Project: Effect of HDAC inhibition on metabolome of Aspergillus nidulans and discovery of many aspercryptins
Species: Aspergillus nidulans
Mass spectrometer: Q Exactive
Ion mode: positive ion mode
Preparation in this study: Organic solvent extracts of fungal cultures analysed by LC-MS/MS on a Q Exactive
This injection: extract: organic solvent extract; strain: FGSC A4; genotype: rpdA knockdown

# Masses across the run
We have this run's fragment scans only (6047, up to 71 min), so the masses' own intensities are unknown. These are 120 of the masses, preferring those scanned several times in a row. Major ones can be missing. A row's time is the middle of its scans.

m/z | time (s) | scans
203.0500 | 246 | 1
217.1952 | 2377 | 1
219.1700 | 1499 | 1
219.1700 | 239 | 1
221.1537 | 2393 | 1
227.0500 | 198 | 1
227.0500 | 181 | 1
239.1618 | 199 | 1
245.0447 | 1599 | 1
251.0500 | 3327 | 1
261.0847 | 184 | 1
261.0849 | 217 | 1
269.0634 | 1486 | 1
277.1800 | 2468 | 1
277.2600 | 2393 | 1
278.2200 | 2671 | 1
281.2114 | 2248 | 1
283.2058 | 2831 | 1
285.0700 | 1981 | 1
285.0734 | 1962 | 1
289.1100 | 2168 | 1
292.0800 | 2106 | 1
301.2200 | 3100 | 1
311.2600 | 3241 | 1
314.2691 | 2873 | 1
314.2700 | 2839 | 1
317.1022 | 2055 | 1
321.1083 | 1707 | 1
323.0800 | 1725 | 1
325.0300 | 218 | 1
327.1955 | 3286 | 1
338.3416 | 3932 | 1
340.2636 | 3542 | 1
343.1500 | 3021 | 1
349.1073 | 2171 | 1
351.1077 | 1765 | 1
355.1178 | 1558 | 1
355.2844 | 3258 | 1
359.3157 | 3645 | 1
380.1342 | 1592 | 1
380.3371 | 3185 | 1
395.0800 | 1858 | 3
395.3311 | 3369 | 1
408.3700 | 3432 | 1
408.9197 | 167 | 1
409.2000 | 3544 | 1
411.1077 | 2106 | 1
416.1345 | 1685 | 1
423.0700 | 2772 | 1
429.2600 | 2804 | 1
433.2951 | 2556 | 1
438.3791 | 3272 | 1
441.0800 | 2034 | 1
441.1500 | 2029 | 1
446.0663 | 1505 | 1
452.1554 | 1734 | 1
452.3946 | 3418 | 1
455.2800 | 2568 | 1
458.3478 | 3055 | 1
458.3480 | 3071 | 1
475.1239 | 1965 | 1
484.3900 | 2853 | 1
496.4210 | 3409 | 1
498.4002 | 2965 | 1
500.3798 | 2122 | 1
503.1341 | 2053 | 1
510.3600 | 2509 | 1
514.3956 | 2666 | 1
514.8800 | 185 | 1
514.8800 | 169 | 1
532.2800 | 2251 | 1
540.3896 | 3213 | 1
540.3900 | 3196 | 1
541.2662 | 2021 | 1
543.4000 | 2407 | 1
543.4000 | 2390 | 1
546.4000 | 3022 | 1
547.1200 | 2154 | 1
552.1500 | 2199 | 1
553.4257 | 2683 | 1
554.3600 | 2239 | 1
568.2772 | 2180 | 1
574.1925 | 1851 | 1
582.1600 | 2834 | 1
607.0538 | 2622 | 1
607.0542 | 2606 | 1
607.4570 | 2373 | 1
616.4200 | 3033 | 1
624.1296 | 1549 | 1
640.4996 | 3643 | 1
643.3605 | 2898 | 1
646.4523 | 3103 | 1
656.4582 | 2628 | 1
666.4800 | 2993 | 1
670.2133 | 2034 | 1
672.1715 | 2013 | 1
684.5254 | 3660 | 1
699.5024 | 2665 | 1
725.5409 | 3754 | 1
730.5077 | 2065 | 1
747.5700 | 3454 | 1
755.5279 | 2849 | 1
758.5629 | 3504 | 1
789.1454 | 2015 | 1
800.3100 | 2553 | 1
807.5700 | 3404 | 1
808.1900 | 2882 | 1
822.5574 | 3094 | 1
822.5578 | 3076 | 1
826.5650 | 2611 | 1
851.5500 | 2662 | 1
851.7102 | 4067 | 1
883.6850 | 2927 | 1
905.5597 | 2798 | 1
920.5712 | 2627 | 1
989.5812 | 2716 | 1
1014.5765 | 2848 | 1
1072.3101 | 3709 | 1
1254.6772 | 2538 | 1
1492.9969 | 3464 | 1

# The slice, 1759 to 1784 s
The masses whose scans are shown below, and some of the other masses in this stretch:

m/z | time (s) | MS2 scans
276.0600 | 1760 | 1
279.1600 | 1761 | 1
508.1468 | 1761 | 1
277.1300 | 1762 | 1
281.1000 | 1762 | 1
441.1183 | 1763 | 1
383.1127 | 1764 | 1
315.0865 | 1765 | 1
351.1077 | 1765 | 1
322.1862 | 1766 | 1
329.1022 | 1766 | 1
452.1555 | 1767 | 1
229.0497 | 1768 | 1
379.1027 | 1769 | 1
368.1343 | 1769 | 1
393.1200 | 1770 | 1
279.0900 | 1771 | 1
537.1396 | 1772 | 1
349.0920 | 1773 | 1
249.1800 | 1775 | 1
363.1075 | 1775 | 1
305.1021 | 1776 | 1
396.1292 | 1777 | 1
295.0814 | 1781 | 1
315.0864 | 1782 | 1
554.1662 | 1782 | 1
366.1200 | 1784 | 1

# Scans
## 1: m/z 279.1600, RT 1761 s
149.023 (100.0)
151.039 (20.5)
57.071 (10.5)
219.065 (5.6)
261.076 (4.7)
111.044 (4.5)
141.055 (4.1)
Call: [M+H]+ of C16H22O4; probably Dibutyl phthalate, CCCCOC(=O)c1ccccc1C(=O)OCCCC or a near isomer.
Peak formulas, by exact mass:
  151.039: C8H7O3+
  149.023: C8H5O3+
  141.055: C7H9O3+
  111.044: C6H7O2+
  57.071: C4H9+

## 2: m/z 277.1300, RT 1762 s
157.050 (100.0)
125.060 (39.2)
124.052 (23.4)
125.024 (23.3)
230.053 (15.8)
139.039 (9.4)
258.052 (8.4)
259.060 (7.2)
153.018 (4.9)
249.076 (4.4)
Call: [M+H]+ of C12H20O7; a weak lead is Triethyl citrate, CCOC(=O)CC(O)(CC(=O)OCC)C(=O)OCC or something close to it.
Peak formulas, by exact mass:
  157.050: C7H9O4+
  139.039: C7H7O3+
  125.060: C7H9O2+
  125.024: C6H5O3+
  124.052: C7H8O2+•
Possible structures for C12H20O7 [M+H]+ (probability):
  Triethyl citrate, CCOC(=O)CC(O)(CC(=O)OCC)C(=O)OCC (0.37)
  none of these (0.63)

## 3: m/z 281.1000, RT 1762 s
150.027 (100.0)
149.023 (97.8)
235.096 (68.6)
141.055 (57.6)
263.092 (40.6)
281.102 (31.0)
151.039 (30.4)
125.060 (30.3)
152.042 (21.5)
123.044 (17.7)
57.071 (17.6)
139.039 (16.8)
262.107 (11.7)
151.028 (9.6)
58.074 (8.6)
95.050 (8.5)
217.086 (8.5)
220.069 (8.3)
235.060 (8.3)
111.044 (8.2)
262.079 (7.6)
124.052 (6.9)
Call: Ion formula probably C12H18NaO6+. This ion alone may not settle the call.
Peak formulas, by exact mass:
  281.102: precursor
  151.039: C8H7O3+
  149.023: C8H5O3+
  141.055: C7H9O3+
  139.039: C7H7O3+
  125.060: C7H9O2+
  123.044: C7H7O2+
  111.044: C6H7O2+
  95.050: C6H7O+
  57.071: C4H9+

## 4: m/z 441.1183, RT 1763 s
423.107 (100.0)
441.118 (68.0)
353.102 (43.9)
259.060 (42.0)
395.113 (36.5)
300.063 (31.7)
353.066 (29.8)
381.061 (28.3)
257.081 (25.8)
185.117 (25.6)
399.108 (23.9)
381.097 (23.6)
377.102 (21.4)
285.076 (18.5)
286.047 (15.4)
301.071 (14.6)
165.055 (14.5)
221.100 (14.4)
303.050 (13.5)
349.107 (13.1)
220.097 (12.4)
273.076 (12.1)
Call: Ion C23H21O9+, likely [M+H]+ of C23H20O9; structure open.
Peak formulas, by exact mass:
  441.118: precursor
  399.108: C21H19O8+ (C2H2O lost)
  395.113: C22H19O7+ (CH2O2 lost)
  381.097: C21H17O7+ (C2H4O2 lost)
  381.061: C20H13O8+ (C3H8O lost)
  377.102: C22H17O6+ (CH2O2 + H2O lost)
  353.066: C19H13O7+ (C4H8O2 lost)
  303.050: C15H11O7+
  301.071: C16H13O6+
  300.063: C16H12O6+•
  285.076: C16H13O5+
  273.076: C15H13O5+
  259.060: C14H11O5+
  257.081: C15H13O4+
  165.055: C9H9O3+

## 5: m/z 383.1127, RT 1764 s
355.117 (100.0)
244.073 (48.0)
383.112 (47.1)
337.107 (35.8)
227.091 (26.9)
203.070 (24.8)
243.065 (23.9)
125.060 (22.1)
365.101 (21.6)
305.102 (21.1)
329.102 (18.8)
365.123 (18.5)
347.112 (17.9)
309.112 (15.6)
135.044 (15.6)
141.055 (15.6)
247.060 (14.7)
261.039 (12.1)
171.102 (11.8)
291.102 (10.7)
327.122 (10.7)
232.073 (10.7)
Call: Ion C21H19O7+, likely [M+H]+ of C21H18O7; structure open.

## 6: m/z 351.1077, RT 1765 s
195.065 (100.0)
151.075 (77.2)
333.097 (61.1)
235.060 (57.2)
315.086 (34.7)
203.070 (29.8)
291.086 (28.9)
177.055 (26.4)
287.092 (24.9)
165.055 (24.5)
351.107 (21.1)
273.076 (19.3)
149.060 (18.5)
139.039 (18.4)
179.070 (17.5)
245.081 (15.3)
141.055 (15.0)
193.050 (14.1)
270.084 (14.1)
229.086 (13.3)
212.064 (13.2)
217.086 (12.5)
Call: The ion is C17H19O8+.
Peak formulas, by exact mass:
  351.107: precursor
  333.097: C17H17O7+ (H2O lost)
  315.086: C17H15O6+ (2 H2O lost)
  291.086: C15H15O6+ (C2H4O2 lost)
  287.092: C16H15O5+ (CH2O2 + H2O lost)
  273.076: C15H13O5+ (C2H6O3 lost)
  245.081: C14H13O4+
  235.060: C12H11O5+
  229.086: C14H13O3+
  217.086: C13H13O3+
  203.070: C12H11O3+
  195.065: C10H11O4+
  193.050: C10H9O4+
  179.070: C10H11O3+
  177.055: C10H9O3+
  165.055: C9H9O3+
  151.075: C9H11O2+
  149.060: C9H9O2+
  141.055: C7H9O3+
  139.039: C7H7O3+

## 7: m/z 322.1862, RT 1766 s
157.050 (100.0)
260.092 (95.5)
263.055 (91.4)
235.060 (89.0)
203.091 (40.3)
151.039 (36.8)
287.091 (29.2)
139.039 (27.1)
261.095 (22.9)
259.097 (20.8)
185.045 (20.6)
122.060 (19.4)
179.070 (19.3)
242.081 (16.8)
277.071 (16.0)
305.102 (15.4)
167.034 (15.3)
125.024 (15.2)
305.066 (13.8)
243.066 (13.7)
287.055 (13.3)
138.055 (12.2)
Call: Ion C14H28NO7+, likely [M+NH4]+ of C14H24O7; structure open. Much of the strong signal is not assigned to this ion.

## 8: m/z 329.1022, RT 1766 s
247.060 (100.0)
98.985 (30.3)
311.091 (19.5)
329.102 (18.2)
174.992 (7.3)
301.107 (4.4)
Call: Ion C18H17O6+, likely [M+H]+ of C18H16O6; structure open.
Peak formulas, by exact mass:
  329.102: precursor
  247.060: C13H11O5+ (C5H6O lost)

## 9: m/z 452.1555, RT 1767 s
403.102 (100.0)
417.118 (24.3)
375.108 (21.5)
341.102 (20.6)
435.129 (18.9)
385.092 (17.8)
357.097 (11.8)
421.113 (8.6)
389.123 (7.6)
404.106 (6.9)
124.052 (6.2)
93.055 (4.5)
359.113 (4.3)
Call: Ion C21H26NO10+, likely [M+NH4]+ of C21H22O10; structure open.
Peak formulas, by exact mass:
  435.129: C21H23O10+ (NH3 lost)
  421.113: C20H21O10+ (CH5N lost)
  417.118: C21H21O9+ (H2O + NH3 lost)
  403.102: C20H19O9+
  389.123: C20H21O8+ (CH5NO2 lost)
  385.092: C20H17O8+
  375.108: C19H19O8+ (C2H7NO2 lost)
  359.113: C19H19O7+ (C2H7NO3 lost)
  357.097: C19H17O7+
  341.102: C19H17O6+
  93.055: C3H9O3+

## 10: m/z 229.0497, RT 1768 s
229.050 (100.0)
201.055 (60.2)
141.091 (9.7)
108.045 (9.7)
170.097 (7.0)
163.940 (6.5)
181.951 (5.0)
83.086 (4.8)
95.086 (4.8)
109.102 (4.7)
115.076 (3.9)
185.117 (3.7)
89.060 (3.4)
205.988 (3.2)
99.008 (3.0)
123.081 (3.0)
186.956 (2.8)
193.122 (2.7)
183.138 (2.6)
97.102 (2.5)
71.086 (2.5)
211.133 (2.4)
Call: Ion formula probably C13H9O4+.
Peak formulas, by exact mass:
  229.050: precursor
  201.055: C12H9O3+ (CO lost)
  99.008: C4H3O3+

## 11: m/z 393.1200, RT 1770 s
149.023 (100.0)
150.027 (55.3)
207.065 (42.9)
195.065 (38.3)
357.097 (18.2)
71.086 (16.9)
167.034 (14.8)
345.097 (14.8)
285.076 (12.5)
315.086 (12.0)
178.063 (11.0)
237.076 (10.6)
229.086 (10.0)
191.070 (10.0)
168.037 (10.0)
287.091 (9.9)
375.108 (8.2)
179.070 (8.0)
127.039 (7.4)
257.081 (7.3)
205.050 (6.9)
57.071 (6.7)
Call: Reads as calcium adduct ion (CaC16H23N3O6+).

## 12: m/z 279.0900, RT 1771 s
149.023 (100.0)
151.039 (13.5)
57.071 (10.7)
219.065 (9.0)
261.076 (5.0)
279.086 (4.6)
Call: Ranked ion formulas (unconfirmed): C11H19O6S+ 0.44.

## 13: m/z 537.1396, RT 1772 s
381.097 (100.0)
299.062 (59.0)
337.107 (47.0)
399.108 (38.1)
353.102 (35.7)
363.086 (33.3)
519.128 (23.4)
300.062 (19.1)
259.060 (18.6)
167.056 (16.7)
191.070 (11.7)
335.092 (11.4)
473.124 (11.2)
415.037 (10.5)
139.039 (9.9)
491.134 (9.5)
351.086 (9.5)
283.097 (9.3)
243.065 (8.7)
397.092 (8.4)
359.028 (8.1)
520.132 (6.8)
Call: Ion C28H25O11+, likely [M+H]+ of C28H24O11; structure open.
Peak formulas, by exact mass:
  519.128: C28H23O10+ (H2O lost)
  491.134: C27H23O9+ (CH2O2 lost)
  473.124: C27H21O8+ (CH2O2 + H2O lost)
  399.108: C21H19O8+
  397.092: C21H17O8+
  381.097: C21H17O7+
  363.086: C21H15O6+
  353.102: C20H17O6+
  337.107: C20H17O5+
  335.092: C20H15O5+
  299.062: C9H15O11+
  283.097: C17H15O4+
  259.060: C14H11O5+
  243.065: C14H11O4+
  191.070: C11H11O3+
  167.056: C5H11O6+
  139.039: C7H7O3+

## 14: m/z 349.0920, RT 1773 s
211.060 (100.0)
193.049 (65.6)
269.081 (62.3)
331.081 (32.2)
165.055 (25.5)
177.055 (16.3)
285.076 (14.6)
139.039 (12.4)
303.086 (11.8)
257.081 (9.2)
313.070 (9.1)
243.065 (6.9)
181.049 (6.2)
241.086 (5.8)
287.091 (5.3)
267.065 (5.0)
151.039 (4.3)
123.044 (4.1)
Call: Ion C17H17O8+, likely [M+H]+ of C17H16O8; structure open.
Peak formulas, by exact mass:
  243.065: C14H11O4+
  211.060: C10H11O5+
  193.049: C10H9O4+
  181.049: C9H9O4+
  177.055: C10H9O3+
  165.055: C9H9O3+
  151.039: C8H7O3+
  139.039: C7H7O3+
  123.044: C7H7O2+

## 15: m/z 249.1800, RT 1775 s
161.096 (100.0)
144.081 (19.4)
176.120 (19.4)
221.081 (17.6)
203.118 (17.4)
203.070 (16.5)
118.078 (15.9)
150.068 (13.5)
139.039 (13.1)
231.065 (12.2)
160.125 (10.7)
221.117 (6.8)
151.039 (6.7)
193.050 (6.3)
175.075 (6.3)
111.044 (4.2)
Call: No confident match or formula.

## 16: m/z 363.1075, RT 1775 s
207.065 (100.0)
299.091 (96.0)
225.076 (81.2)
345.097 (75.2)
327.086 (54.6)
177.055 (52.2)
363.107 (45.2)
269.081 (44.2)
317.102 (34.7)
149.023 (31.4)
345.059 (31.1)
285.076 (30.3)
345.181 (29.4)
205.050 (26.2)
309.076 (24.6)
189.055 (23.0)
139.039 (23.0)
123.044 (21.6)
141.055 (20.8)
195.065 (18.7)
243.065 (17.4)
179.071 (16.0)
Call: Ion C18H19O8+, likely [M+H]+ of C18H18O8; structure open.
Peak formulas, by exact mass:
  363.107: precursor
  345.097: C18H17O7+ (H2O lost)
  327.086: C18H15O6+ (2 H2O lost)
  317.102: C17H17O6+ (CH2O2 lost)
  299.091: C17H15O5+ (CH2O2 + H2O lost)
  285.076: C16H13O5+ (C2H6O3 lost)
  269.081: C16H13O4+ (C2H6O4 lost)
  243.065: C14H11O4+
  225.076: C11H13O5+
  207.065: C11H11O4+
  205.050: C11H9O4+
  195.065: C10H11O4+
  189.055: C11H9O3+
  179.071: C10H11O3+
  177.055: C10H9O3+
  149.023: C8H5O3+
  141.055: C7H9O3+
  139.039: C7H7O3+
  123.044: C7H7O2+

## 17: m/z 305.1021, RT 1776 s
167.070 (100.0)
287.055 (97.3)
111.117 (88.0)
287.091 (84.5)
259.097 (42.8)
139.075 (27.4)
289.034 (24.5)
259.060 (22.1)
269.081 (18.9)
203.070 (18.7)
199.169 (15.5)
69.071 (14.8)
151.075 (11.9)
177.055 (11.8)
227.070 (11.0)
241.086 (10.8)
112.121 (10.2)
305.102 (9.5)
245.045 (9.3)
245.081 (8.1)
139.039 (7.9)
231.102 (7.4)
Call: Ion C16H17O6+, likely [M+H]+ of C16H16O6; structure open.

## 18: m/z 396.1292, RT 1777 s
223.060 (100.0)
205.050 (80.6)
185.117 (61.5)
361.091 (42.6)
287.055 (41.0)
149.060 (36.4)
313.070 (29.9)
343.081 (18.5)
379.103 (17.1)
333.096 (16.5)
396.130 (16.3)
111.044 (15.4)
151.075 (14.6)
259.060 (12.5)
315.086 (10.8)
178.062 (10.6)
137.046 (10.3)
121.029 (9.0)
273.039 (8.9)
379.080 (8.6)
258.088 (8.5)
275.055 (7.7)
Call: Ion C18H22NO9+, likely [M+NH4]+ of C18H18O9; structure open.
Peak formulas, by exact mass:
  396.130: precursor
  379.103: C18H19O9+ (NH3 lost)
  259.060: C14H11O5+
  223.060: C11H11O5+
  205.050: C11H9O4+
  185.117: C10H17O3+
  178.062: C10H10O3+•
  151.075: C9H11O2+
  149.060: C9H9O2+
  137.046: C4H9O5+
  121.029: C7H5O2+
  111.044: C6H7O2+

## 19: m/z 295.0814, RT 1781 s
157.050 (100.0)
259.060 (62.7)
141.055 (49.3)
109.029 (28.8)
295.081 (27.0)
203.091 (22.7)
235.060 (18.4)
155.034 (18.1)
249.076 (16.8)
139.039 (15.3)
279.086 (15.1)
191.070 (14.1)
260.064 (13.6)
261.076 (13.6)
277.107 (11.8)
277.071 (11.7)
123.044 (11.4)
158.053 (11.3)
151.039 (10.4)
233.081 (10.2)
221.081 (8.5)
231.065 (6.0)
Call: Ion C14H15O7+, likely [M+H]+ of C14H14O7; structure open.
Peak formulas, by exact mass:
  295.081: precursor
  277.071: C14H13O6+ (H2O lost)
  259.060: C14H11O5+ (2 H2O lost)
  249.076: C13H13O5+ (CH2O2 lost)
  235.060: C12H11O5+ (C2H4O2 lost)
  233.081: C13H13O4+ (CH2O3 lost)
  231.065: C13H11O4+ (CH2O2 + H2O lost)
  221.081: C12H13O4+ (C2H2O3 lost)
  191.070: C11H11O3+
  157.050: C7H9O4+
  155.034: C7H7O4+
  151.039: C8H7O3+
  141.055: C7H9O3+
  139.039: C7H7O3+
  123.044: C7H7O2+
  109.029: C6H5O2+

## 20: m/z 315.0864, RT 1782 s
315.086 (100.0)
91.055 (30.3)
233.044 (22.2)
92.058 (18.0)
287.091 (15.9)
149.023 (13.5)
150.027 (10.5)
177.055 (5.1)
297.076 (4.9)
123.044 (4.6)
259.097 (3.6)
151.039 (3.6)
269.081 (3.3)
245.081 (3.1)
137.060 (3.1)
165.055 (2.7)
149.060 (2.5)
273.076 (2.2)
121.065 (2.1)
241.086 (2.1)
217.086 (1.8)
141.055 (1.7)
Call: Ion C17H15O6+, likely [M+H]+ of C17H14O6; structure open.
Peak formulas, by exact mass:
  315.086: precursor
  297.076: C17H13O5+ (H2O lost)
  287.091: C16H15O5+ (CO lost)
  273.076: C15H13O5+ (C2H2O lost)
  269.081: C16H13O4+ (CH2O2 lost)
  259.097: C15H15O4+ (C2O2 lost)
  245.081: C14H13O4+ (C3H2O2 lost)
  241.086: C15H13O3+ (C2H2O3 lost)
  233.044: C12H9O5+ (C5H6O lost)
  217.086: C13H13O3+ (C4H2O3 lost)
  177.055: C10H9O3+
  165.055: C9H9O3+
  151.039: C8H7O3+
  149.060: C9H9O2+
  149.023: C8H5O3+
  141.055: C7H9O3+
  137.060: C8H9O2+
  123.044: C7H7O2+
  121.065: C8H9O+
  91.055: C7H7+

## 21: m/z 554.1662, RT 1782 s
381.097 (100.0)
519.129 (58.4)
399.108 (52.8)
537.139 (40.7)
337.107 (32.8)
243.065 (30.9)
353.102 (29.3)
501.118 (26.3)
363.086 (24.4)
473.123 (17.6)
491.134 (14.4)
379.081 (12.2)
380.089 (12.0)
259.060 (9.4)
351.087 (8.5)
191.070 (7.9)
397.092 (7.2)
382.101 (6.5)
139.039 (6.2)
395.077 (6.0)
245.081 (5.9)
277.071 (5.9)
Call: Ion C28H28NO11+, likely [M+NH4]+ of C28H24O11; structure open.
Peak formulas, by exact mass:
  537.139: C28H25O11+ (NH3 lost)
  519.129: C28H23O10+ (H2O + NH3 lost)
  501.118: C28H21O9+ (2 H2O + NH3 lost)
  491.134: C27H23O9+ (CH5NO2 lost)
  473.123: C27H21O8+
  399.108: C21H19O8+
  397.092: C21H17O8+
  395.077: C21H15O8+
  381.097: C21H17O7+
  379.081: C21H15O7+
  353.102: C20H17O6+
  351.087: C20H15O6+
  337.107: C20H17O5+
  277.071: C14H13O6+
  259.060: C14H11O5+
  245.081: C14H13O4+
  243.065: C14H11O4+
  191.070: C11H11O3+
  139.039: C7H7O3+

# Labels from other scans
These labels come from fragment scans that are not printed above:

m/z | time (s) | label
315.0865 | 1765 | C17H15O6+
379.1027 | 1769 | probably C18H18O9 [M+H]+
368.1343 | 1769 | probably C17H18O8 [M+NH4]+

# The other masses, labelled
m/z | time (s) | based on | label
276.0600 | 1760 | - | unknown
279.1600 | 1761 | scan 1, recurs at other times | likely Dibutyl phthalate or an isomer, C16H22O4 [M+H]+, usually a lab contaminant (perhaps background, or a peak's tail)
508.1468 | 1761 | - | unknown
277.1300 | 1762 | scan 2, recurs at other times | tentatively Triethyl citrate or an isomer, C12H20O7 [M+H]+, usually a lab contaminant (perhaps background, or a peak's tail)
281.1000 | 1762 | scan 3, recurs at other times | tentatively C12H18NaO6+ (perhaps background, or a peak's tail)
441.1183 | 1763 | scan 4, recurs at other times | probably C23H20O9 [M+H]+ (perhaps background, or a peak's tail)
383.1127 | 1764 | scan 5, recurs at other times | probably C21H18O7 [M+H]+ (perhaps background, or a peak's tail)
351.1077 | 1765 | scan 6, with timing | probably [M+H]+ of the molecule that gives 368.1343 (C17H18O8)
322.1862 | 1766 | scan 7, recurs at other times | probably C14H24O7 [M+NH4]+ (the spectrum may be mixed) (perhaps background, or a peak's tail)
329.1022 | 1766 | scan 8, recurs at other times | probably C18H16O6 [M+H]+ (perhaps background, or a peak's tail)
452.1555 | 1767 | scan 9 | probably C21H22O10 [M+NH4]+
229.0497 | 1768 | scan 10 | tentatively C13H9O4+
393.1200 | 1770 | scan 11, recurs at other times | probably a calcium adduct ion (perhaps background, or a peak's tail)
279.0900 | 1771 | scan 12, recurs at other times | unknown (perhaps background, or a peak's tail)
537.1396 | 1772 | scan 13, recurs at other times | probably C28H24O11 [M+H]+ (perhaps background, or a peak's tail)
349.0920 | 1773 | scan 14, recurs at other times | probably C17H16O8 [M+H]+ (perhaps background, or a peak's tail)
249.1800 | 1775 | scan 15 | unknown
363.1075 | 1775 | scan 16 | probably C18H18O8 [M+H]+
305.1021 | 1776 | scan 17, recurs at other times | probably C16H16O6 [M+H]+ (perhaps background, or a peak's tail)
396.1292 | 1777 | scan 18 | probably C18H18O9 [M+NH4]+
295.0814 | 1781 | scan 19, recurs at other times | probably C14H14O7 [M+H]+ (perhaps background, or a peak's tail)
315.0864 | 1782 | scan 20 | probably C17H14O6 [M+H]+
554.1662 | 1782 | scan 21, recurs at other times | probably C28H24O11 [M+NH4]+ (perhaps background, or a peak's tail)
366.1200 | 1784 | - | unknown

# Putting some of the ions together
- At 1769 s, 2 masses probably come from one molecule, C17H18O8: 368.1343 [M+NH4]+ and 351.1077 [M+H]+.